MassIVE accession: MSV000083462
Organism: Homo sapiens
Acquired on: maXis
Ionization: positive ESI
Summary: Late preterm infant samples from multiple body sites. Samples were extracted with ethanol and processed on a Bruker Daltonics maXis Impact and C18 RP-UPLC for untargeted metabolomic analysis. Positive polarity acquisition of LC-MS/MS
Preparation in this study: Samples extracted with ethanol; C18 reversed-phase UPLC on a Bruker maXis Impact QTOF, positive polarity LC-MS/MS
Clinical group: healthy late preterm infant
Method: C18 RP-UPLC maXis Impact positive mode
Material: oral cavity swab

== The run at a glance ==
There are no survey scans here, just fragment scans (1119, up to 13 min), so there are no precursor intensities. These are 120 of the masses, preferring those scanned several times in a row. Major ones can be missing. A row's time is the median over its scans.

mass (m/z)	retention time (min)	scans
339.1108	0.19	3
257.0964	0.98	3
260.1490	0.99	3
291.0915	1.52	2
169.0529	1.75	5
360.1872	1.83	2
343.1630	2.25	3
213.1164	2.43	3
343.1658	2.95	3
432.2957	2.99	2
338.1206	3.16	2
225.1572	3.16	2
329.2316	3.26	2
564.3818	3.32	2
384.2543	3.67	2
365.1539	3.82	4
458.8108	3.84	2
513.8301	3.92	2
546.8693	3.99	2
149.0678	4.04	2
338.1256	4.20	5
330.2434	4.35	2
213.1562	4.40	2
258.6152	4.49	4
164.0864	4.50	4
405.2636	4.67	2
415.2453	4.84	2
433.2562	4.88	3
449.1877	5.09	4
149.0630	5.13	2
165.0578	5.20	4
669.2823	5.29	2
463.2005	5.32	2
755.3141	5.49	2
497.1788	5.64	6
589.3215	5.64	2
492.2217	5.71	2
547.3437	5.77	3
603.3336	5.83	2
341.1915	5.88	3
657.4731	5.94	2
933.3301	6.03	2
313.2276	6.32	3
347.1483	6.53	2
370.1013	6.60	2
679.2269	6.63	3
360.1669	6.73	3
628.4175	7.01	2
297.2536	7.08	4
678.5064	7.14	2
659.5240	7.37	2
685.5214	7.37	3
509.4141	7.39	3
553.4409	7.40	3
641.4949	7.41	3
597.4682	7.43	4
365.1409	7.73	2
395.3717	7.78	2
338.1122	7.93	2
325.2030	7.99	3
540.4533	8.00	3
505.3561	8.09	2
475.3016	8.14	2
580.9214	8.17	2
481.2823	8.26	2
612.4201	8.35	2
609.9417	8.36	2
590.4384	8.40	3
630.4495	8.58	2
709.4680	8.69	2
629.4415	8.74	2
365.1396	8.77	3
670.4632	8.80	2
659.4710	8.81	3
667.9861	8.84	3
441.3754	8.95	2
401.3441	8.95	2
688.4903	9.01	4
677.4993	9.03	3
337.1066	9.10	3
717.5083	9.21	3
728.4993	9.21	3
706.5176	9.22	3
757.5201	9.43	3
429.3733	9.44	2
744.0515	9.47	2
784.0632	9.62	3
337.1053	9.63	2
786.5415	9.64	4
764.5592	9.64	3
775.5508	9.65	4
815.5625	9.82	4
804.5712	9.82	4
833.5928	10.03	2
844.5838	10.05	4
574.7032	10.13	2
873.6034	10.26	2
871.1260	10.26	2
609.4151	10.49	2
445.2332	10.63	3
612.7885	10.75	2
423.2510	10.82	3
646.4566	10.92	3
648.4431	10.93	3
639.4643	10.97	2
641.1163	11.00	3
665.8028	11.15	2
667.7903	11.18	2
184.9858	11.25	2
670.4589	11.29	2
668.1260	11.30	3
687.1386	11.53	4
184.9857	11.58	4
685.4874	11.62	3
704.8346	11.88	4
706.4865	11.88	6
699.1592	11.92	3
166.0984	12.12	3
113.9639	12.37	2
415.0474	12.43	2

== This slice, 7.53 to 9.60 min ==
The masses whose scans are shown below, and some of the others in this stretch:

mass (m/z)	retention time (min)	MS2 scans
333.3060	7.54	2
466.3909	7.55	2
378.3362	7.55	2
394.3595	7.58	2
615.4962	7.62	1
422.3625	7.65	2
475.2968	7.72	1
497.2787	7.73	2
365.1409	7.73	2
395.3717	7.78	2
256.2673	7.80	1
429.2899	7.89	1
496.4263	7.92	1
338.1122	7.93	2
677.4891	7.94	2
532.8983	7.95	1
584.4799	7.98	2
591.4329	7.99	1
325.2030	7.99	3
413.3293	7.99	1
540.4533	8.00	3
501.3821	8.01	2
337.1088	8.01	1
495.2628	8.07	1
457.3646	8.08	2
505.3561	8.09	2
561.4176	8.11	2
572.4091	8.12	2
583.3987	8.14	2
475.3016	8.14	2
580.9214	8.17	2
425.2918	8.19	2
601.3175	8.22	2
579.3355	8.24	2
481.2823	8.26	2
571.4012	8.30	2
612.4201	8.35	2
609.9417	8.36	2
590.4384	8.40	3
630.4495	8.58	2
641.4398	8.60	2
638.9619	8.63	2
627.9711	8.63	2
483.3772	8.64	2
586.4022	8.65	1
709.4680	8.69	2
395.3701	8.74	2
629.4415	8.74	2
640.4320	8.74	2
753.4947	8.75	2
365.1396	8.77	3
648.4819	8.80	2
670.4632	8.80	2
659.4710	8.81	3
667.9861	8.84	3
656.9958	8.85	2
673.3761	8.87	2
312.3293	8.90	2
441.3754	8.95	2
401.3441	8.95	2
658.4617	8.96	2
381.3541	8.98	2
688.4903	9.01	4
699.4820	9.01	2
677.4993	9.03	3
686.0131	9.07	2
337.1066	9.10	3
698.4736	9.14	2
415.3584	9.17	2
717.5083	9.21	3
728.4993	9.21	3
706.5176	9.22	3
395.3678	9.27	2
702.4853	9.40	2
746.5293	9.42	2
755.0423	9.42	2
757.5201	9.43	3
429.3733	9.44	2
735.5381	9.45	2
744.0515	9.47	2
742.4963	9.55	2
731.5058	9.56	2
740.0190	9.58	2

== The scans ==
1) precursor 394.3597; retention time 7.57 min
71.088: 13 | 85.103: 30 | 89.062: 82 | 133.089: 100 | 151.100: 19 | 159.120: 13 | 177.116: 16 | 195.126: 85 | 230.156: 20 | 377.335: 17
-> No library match. No confident formula. Losses from the precursor: NH3 to 377.335. By mass alone: 89.062 C4H9O2+. Possible markers: 89.062 (polyethylene glycol unit).

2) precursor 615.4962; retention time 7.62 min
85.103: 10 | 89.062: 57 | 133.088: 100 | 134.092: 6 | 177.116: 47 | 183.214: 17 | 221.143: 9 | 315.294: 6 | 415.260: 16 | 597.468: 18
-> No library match. Ranked ion formulas (unconfirmed): C34H67N2O7+, score 0.25. By mass alone: 89.062 C4H9O2+, 85.103 C6H13+. Possible markers: 89.062 (polyethylene glycol unit).

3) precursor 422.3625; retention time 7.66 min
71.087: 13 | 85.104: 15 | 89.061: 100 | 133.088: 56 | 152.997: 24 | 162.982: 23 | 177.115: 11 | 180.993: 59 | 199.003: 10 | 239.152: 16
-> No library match. No confident formula. By mass alone: 89.061 C4H9O2+, 71.087 C5H11+. Possible markers: 89.061 (polyethylene glycol unit).

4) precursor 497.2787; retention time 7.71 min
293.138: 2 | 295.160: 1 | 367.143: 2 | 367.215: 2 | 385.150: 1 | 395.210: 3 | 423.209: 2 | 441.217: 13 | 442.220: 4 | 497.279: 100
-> Tentative composition C24H42NaO9+. This scan alone may not settle the call.

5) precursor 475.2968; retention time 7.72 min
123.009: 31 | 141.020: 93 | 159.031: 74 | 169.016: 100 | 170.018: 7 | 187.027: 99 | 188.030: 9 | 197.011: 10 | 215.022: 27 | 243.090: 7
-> Tentative composition C24H43O9+. This scan alone may not settle the call. Much of the strong signal is not assigned to this ion.

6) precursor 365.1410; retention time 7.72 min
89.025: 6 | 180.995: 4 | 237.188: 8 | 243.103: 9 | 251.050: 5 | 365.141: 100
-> Ion C20H22NaO5+, likely [M+Na]+ of C20H22O5; structure open. Likely class: Benzene and substituted derivatives. This scan alone may not settle the call.
Peak assignments: 89.025 = C3H5O3+; 243.103 = C15H15O3+
Possible structures for C20H22O5 [M+Na]+ (probability): Di(propylene glycol) dibenzoate, CC(COCC(C)OC(=O)c1ccccc1)OC(=O)c1ccccc1 (20%); 2-(2-benzoyloxypropoxy)propyl benzoate, CC(COC(=O)c1ccccc1)OCC(C)OC(=O)c1ccccc1 (15%); 3-(3-benzoyloxypropoxy)propyl benzoate, O=C(OCCCOCCCOC(=O)c1ccccc1)c1ccccc1 (10%); 2-(1-benzoyloxypropan-2-yloxy)propyl benzoate, CC(COC(=O)c1ccccc1)OC(C)COC(=O)c1ccccc1 (5%); none of these (50%)

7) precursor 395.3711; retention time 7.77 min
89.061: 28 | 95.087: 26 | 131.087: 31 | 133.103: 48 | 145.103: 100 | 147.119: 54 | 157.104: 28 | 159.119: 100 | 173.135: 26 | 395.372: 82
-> Ion C29H47+, likely [M+H-2H2O]+ of C29H50O2; structure open. Likely class: Steroids and steroid derivatives.
Peak assignments: 95.087 = C7H11+; 131.087 = C10H11+; 133.103 = C10H13+; 145.103 = C11H13+; 147.119 = C11H15+; 159.119 = C12H15+; 173.135 = C13H17+; 395.372 = C29H47+ precursor

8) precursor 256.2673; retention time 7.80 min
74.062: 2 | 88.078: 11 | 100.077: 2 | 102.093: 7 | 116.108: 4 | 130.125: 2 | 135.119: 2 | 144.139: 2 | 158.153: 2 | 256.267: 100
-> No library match. No confident formula. By mass alone: 102.093 C5H12NO+, 74.062 C3H8NO+.

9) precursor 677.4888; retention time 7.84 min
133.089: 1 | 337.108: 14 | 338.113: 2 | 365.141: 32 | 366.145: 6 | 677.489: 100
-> Tentative composition C34H70NaO11+. This ion alone may not settle the call.

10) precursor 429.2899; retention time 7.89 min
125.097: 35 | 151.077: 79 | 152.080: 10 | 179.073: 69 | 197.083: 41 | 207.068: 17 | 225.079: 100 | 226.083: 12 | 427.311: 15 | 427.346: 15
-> Ion C23H41O7+, likely [M+H]+ of C23H40O7; structure open. This scan alone may not settle the call.
Peak assignments: 125.097 = C8H13O+; 151.077 = C9H11O2+; 179.073 = C10H11O3+; 197.083 = C10H13O4+; 207.068 = C11H11O4+

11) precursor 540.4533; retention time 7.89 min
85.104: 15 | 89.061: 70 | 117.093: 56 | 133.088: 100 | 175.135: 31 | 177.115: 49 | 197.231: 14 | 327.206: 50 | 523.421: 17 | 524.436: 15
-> Tentative composition C28H62NO8+. Likely class: Organooxygen compounds.
Peak assignments: 117.093 = C6H13O2+; 327.206 = C14H31O8+; 523.421 = C28H59O8+ (loss of NH3)

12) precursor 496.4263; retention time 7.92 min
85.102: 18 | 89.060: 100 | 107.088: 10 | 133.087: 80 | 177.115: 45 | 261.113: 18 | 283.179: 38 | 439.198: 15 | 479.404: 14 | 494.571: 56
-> Tentative composition C26H58NO7+. This scan alone may not settle the call.
Peak assignments: 85.102 = C6H13+; 283.179 = C12H27O7+

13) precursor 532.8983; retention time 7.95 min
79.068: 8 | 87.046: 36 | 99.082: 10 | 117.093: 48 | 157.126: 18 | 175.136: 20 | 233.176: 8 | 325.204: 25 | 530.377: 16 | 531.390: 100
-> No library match. No confident formula. By mass alone: 99.082 C6H11O+, 87.046 C4H7O2+.

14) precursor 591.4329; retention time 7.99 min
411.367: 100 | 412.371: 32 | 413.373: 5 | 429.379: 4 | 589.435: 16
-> Tentative composition C35H59O7+. This scan alone may not settle the call.
Peak assignments: 411.367 = C29H47O+
Possible structures for C35H58O7 [M+H]+ (probability): CCC(CCC(C)C1CCC2C3C(=O)C=C4CC(OC5OC(CO)C(O)C(O)C5O)CCC4(C)C3CCC12C)C(C)C (16%); none of these (84%)

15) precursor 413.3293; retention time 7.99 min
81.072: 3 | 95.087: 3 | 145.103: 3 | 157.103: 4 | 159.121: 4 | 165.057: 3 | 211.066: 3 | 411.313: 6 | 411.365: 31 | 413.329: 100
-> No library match. No confident formula. By mass alone: 95.087 C7H11+, 81.072 C6H9+.

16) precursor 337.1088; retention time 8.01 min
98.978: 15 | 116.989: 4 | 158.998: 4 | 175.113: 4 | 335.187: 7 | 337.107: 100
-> Tentative composition C18H18NaO5+. This scan alone may not settle the call.

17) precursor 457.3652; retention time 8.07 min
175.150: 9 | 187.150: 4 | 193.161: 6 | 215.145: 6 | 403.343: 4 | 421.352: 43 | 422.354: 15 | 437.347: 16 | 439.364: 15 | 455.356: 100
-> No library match. Ranked ion formulas (unconfirmed): C30H49O3+, score 0.35.

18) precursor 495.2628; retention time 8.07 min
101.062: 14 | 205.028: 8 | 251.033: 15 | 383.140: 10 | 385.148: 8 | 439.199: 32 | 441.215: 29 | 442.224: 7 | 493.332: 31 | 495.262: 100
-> Tentative composition C30H40O4P+. This scan alone may not settle the call.

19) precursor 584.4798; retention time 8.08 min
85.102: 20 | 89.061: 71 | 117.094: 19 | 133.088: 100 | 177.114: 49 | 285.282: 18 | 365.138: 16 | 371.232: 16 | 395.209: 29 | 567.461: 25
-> Tentative composition C30H66NO9+. This scan alone may not settle the call.
Peak assignments: 85.102 = C6H13+; 89.061 = C4H9O2+; 133.088 = C6H13O3+; 285.282 = C18H37O2+; 371.232 = C16H35O9+

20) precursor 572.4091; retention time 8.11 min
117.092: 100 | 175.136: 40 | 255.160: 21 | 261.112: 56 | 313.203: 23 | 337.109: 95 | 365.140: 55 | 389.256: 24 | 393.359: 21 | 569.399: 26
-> Tentative composition C31H58NO8+. The call may need more than this one scan.
Peak assignments: 117.092 = C6H13O2+; 255.160 = C14H23O4+; 261.112 = C15H17O4+; 313.203 = C17H29O5+; 389.256 = C20H37O7+

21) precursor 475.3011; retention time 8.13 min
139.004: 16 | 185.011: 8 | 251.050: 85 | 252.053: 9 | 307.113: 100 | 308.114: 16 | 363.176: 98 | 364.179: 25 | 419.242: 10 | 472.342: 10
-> Ion C28H44O4P+, likely [M+H]+ of C28H43O4P; structure open. Likely class: Organic phosphoric acids and derivatives.
Peak assignments: 307.113 = C16H20O4P+; 363.176 = C20H28O4P+

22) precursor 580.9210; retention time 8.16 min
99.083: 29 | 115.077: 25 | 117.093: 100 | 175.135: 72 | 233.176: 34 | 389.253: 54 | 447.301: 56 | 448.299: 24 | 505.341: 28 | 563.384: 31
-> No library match. No confident formula. By mass alone: 117.093 C6H13O2+, 115.077 C6H11O2+.

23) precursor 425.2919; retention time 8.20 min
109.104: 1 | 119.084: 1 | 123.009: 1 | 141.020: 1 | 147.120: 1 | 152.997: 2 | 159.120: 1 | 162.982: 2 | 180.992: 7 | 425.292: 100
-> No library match. No confident formula.

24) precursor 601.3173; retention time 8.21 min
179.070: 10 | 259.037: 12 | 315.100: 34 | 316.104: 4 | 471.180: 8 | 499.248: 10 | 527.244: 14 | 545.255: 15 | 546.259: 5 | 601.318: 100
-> Ion C28H51NaO10P+, likely [M+Na]+ of C28H51O10P; structure open. This scan alone may not settle the call.
Peak assignments: 471.180 = C20H33NaO9P+; 527.244 = C24H41NaO9P+ (loss of C4H10O); 545.255 = C24H43NaO10P+ (loss of C4H8); 601.318 = C28H51NaO10P+ precursor

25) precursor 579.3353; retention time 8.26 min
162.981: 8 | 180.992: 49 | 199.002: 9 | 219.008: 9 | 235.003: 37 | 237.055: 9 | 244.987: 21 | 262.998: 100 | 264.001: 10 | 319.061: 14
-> Comes out with scan 24, and together they fit one molecule, C28H51O10P, as [M+Na]+ there and [M+H]+ here. So this ion is probably C28H52O10P+.

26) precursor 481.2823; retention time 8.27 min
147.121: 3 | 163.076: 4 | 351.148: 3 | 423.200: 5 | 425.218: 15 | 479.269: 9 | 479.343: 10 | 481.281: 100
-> Tentative composition C32H37N2O2+. This scan alone may not settle the call.

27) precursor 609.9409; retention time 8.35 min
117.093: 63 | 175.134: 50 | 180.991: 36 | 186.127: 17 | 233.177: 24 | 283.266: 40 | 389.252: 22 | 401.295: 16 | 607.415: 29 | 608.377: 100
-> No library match. No confident formula.

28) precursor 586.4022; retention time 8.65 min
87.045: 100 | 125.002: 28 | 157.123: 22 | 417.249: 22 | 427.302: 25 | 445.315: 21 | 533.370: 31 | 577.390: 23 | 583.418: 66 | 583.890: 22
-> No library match. No confident formula. By mass alone: 87.045 C4H7O2+.

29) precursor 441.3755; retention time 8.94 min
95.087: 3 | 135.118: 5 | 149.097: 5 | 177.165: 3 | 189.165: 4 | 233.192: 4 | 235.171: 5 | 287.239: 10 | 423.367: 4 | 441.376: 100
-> Level 3: C30H48O2 | [M+H]+ | 11-oxo-alpha-amyrin or isomer | CC1CCC2(C)CCC3(C)C(=CC(=O)C4C5(C)CCC(O)C(C)(C)C5CCC43C)C2C1C. (Lipids and lipid-like molecules / Prenol lipids).
Peak assignments: 95.087 = C7H11+; 135.118 = C10H15+; 149.097 = C10H13O+; 177.165 = C13H21+; 189.165 = C14H21+; 233.192 = C16H25O+; 235.171 = C15H23O2+; 287.239 = C20H31O+; 423.367 = C30H47O+ (loss of H2O); 441.376 = C30H49O2+ precursor

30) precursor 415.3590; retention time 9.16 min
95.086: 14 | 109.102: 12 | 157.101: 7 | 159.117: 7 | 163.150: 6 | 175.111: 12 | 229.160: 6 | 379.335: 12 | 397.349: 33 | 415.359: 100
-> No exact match. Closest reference: 7-Oxocholesterol, CC(C)CCCC(C)C1CCC2C3C(=O)C=C4CC(O)CCC4(C)C3CCC12C ([M+H]+ 401.3414), shifted by +14.0157 (+CH2). Formula C28H46O2, [M+H]+. Reads as one more CH2 (methylated form or homolog). The scaffold is a hypothesis.
Peak assignments: 95.086 = C7H11+; 109.102 = C8H13+; 157.101 = C12H13+; 159.117 = C12H15+; 163.150 = C12H19+; 175.111 = C12H15O+; 229.160 = C16H21O+; 379.335 = C28H43+ (loss of 2 H2O); 397.349 = C28H45O+ (loss of H2O); 415.359 = C28H47O2+ precursor

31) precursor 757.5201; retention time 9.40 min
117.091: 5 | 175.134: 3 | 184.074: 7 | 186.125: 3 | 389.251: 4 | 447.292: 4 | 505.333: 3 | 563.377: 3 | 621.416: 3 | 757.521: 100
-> Tentative composition C42H75N2NaO6P+. This ion alone may not settle the call.
Peak assignments: 117.091 = C6H13O2+; 175.134 = C9H19O3+; 186.125 = C11H17NNa+; 757.521 = C42H75N2NaO6P+ precursor

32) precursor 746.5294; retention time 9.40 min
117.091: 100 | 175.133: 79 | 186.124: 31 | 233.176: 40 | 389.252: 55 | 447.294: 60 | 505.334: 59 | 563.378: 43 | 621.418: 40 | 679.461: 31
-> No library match. Ranked ion formulas (unconfirmed): C40H77NO9P+, score 0.12.

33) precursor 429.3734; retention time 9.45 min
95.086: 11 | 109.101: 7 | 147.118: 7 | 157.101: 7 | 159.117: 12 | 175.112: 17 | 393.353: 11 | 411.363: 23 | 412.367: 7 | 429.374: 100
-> [M+H]+ of C29H48O2; a weak lead is CCC(CCC(C)C1CCC2C3C(=O)C=C4CC(O)CCC4(C)C3CCC12C)C(C)C or something close to it. Likely class: Steroids and steroid derivatives.
Peak assignments: 95.086 = C7H11+; 109.101 = C8H13+; 147.118 = C11H15+; 157.101 = C12H13+; 159.117 = C12H15+; 175.112 = C12H15O+; 393.353 = C29H45+ (loss of 2 H2O); 411.363 = C29H47O+ (loss of H2O); 429.374 = C29H49O2+ precursor
Possible structures for C29H48O2 [M+H]+ (probability): CCC(CCC(C)C1CCC2C3C(=O)C=C4CC(O)CCC4(C)C3CCC12C)C(C)C (24%); 6alpha-hydroxystigmast-4-en-3-one, CCC(CCC(C)C1CCC2C3CC(O)C4=CC(=O)CCC4(C)C3CCC12C)C(C)C (10%); CCC(CCC(C)C1CCC2C3C(C=O)=C4CC(O)CCC4(C)C3CCC12C)C(C)C (5%); none of these (61%)

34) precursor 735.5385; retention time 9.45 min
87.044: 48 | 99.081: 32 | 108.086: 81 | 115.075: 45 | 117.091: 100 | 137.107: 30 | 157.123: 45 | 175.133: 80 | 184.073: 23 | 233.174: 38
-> Tentative composition C42H76N2O6P+. This scan alone may not settle the call.
Peak assignments: 87.044 = C4H7O2+; 99.081 = C6H11O+; 115.075 = C6H11O2+; 117.091 = C6H13O2+; 137.107 = C8H13N2+; 157.123 = C9H17O2+; 175.133 = C9H19O3+; 184.073 = C5H15NO4P+

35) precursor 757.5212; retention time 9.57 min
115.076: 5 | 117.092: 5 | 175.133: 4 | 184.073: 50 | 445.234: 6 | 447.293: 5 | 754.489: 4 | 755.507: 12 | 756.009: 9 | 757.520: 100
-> Tentative composition C42H75N2NaO6P+. This ion alone may not settle the call.
Peak assignments: 115.076 = C6H11O2+; 117.092 = C6H13O2+; 175.133 = C9H19O3+; 757.520 = C42H75N2NaO6P+ precursor

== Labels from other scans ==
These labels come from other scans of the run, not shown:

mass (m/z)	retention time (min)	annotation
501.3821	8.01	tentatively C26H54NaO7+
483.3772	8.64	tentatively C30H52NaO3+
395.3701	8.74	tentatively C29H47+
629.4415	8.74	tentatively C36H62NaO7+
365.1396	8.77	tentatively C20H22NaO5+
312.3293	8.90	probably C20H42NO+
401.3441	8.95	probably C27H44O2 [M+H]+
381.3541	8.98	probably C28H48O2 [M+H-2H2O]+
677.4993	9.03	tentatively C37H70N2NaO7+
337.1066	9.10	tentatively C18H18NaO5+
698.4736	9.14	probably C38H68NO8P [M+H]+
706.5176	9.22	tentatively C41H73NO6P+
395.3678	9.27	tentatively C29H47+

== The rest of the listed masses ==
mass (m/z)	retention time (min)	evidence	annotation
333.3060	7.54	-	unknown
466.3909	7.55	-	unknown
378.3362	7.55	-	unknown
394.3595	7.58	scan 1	unknown
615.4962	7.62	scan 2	unknown
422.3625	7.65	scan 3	unknown
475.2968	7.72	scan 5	tentatively C24H43O9+ (the spectrum may be mixed)
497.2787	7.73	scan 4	tentatively C24H42NaO9+
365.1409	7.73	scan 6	probably C20H22O5 [M+Na]+
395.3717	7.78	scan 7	probably C29H50O2 [M+H-2H2O]+
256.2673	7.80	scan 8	unknown
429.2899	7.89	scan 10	probably C23H40O7 [M+H]+
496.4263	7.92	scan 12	tentatively C26H58NO7+
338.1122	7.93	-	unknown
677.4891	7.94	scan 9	tentatively C34H70NaO11+
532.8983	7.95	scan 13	unknown
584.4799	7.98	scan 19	tentatively C30H66NO9+
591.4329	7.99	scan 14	tentatively C35H59O7+
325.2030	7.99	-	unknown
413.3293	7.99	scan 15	unknown
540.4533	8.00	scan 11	tentatively C28H62NO8+
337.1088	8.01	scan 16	tentatively C18H18NaO5+
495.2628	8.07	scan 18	tentatively C30H40O4P+
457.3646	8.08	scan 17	unknown
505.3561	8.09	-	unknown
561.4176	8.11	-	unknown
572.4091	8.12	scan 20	tentatively C31H58NO8+
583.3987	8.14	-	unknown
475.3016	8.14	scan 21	probably C28H43O4P [M+H]+
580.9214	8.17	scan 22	unknown
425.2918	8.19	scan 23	unknown
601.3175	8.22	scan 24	probably C28H51O10P [M+Na]+
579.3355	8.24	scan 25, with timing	probably [M+H]+ of the molecule that gives 601.3175 (C28H51O10P)
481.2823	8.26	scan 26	tentatively C32H37N2O2+
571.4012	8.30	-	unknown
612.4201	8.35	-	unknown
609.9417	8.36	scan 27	unknown
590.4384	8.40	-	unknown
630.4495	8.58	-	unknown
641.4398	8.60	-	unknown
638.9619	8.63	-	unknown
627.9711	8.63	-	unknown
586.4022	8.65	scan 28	unknown
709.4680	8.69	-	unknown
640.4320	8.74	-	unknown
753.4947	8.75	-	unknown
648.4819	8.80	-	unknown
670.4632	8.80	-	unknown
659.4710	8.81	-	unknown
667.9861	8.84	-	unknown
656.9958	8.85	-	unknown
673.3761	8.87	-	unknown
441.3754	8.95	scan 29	tentatively 11-oxo-alpha-amyrin or an isomer, C30H48O2 [M+H]+
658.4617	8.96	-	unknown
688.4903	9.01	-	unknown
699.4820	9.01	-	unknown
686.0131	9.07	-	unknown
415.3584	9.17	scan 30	probably C28H46O2 [M+H]+
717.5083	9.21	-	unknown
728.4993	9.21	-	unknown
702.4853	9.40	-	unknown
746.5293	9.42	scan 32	unknown
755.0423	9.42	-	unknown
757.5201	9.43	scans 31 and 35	tentatively C42H75N2NaO6P+
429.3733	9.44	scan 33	tentatively CCC(CCC(C)C1CCC2C3C(=O)C=C4CC(O)CCC4(C)C3CCC12C)C(C)C or an isomer, C29H48O2 [M+H]+
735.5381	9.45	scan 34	tentatively C42H76N2O6P+
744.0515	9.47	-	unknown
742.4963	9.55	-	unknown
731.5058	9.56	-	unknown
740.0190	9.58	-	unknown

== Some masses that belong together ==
- At 8.22 min, 2 masses probably come from one molecule, C28H51O10P: 601.3175 [M+Na]+ and 579.3355 [M+H]+.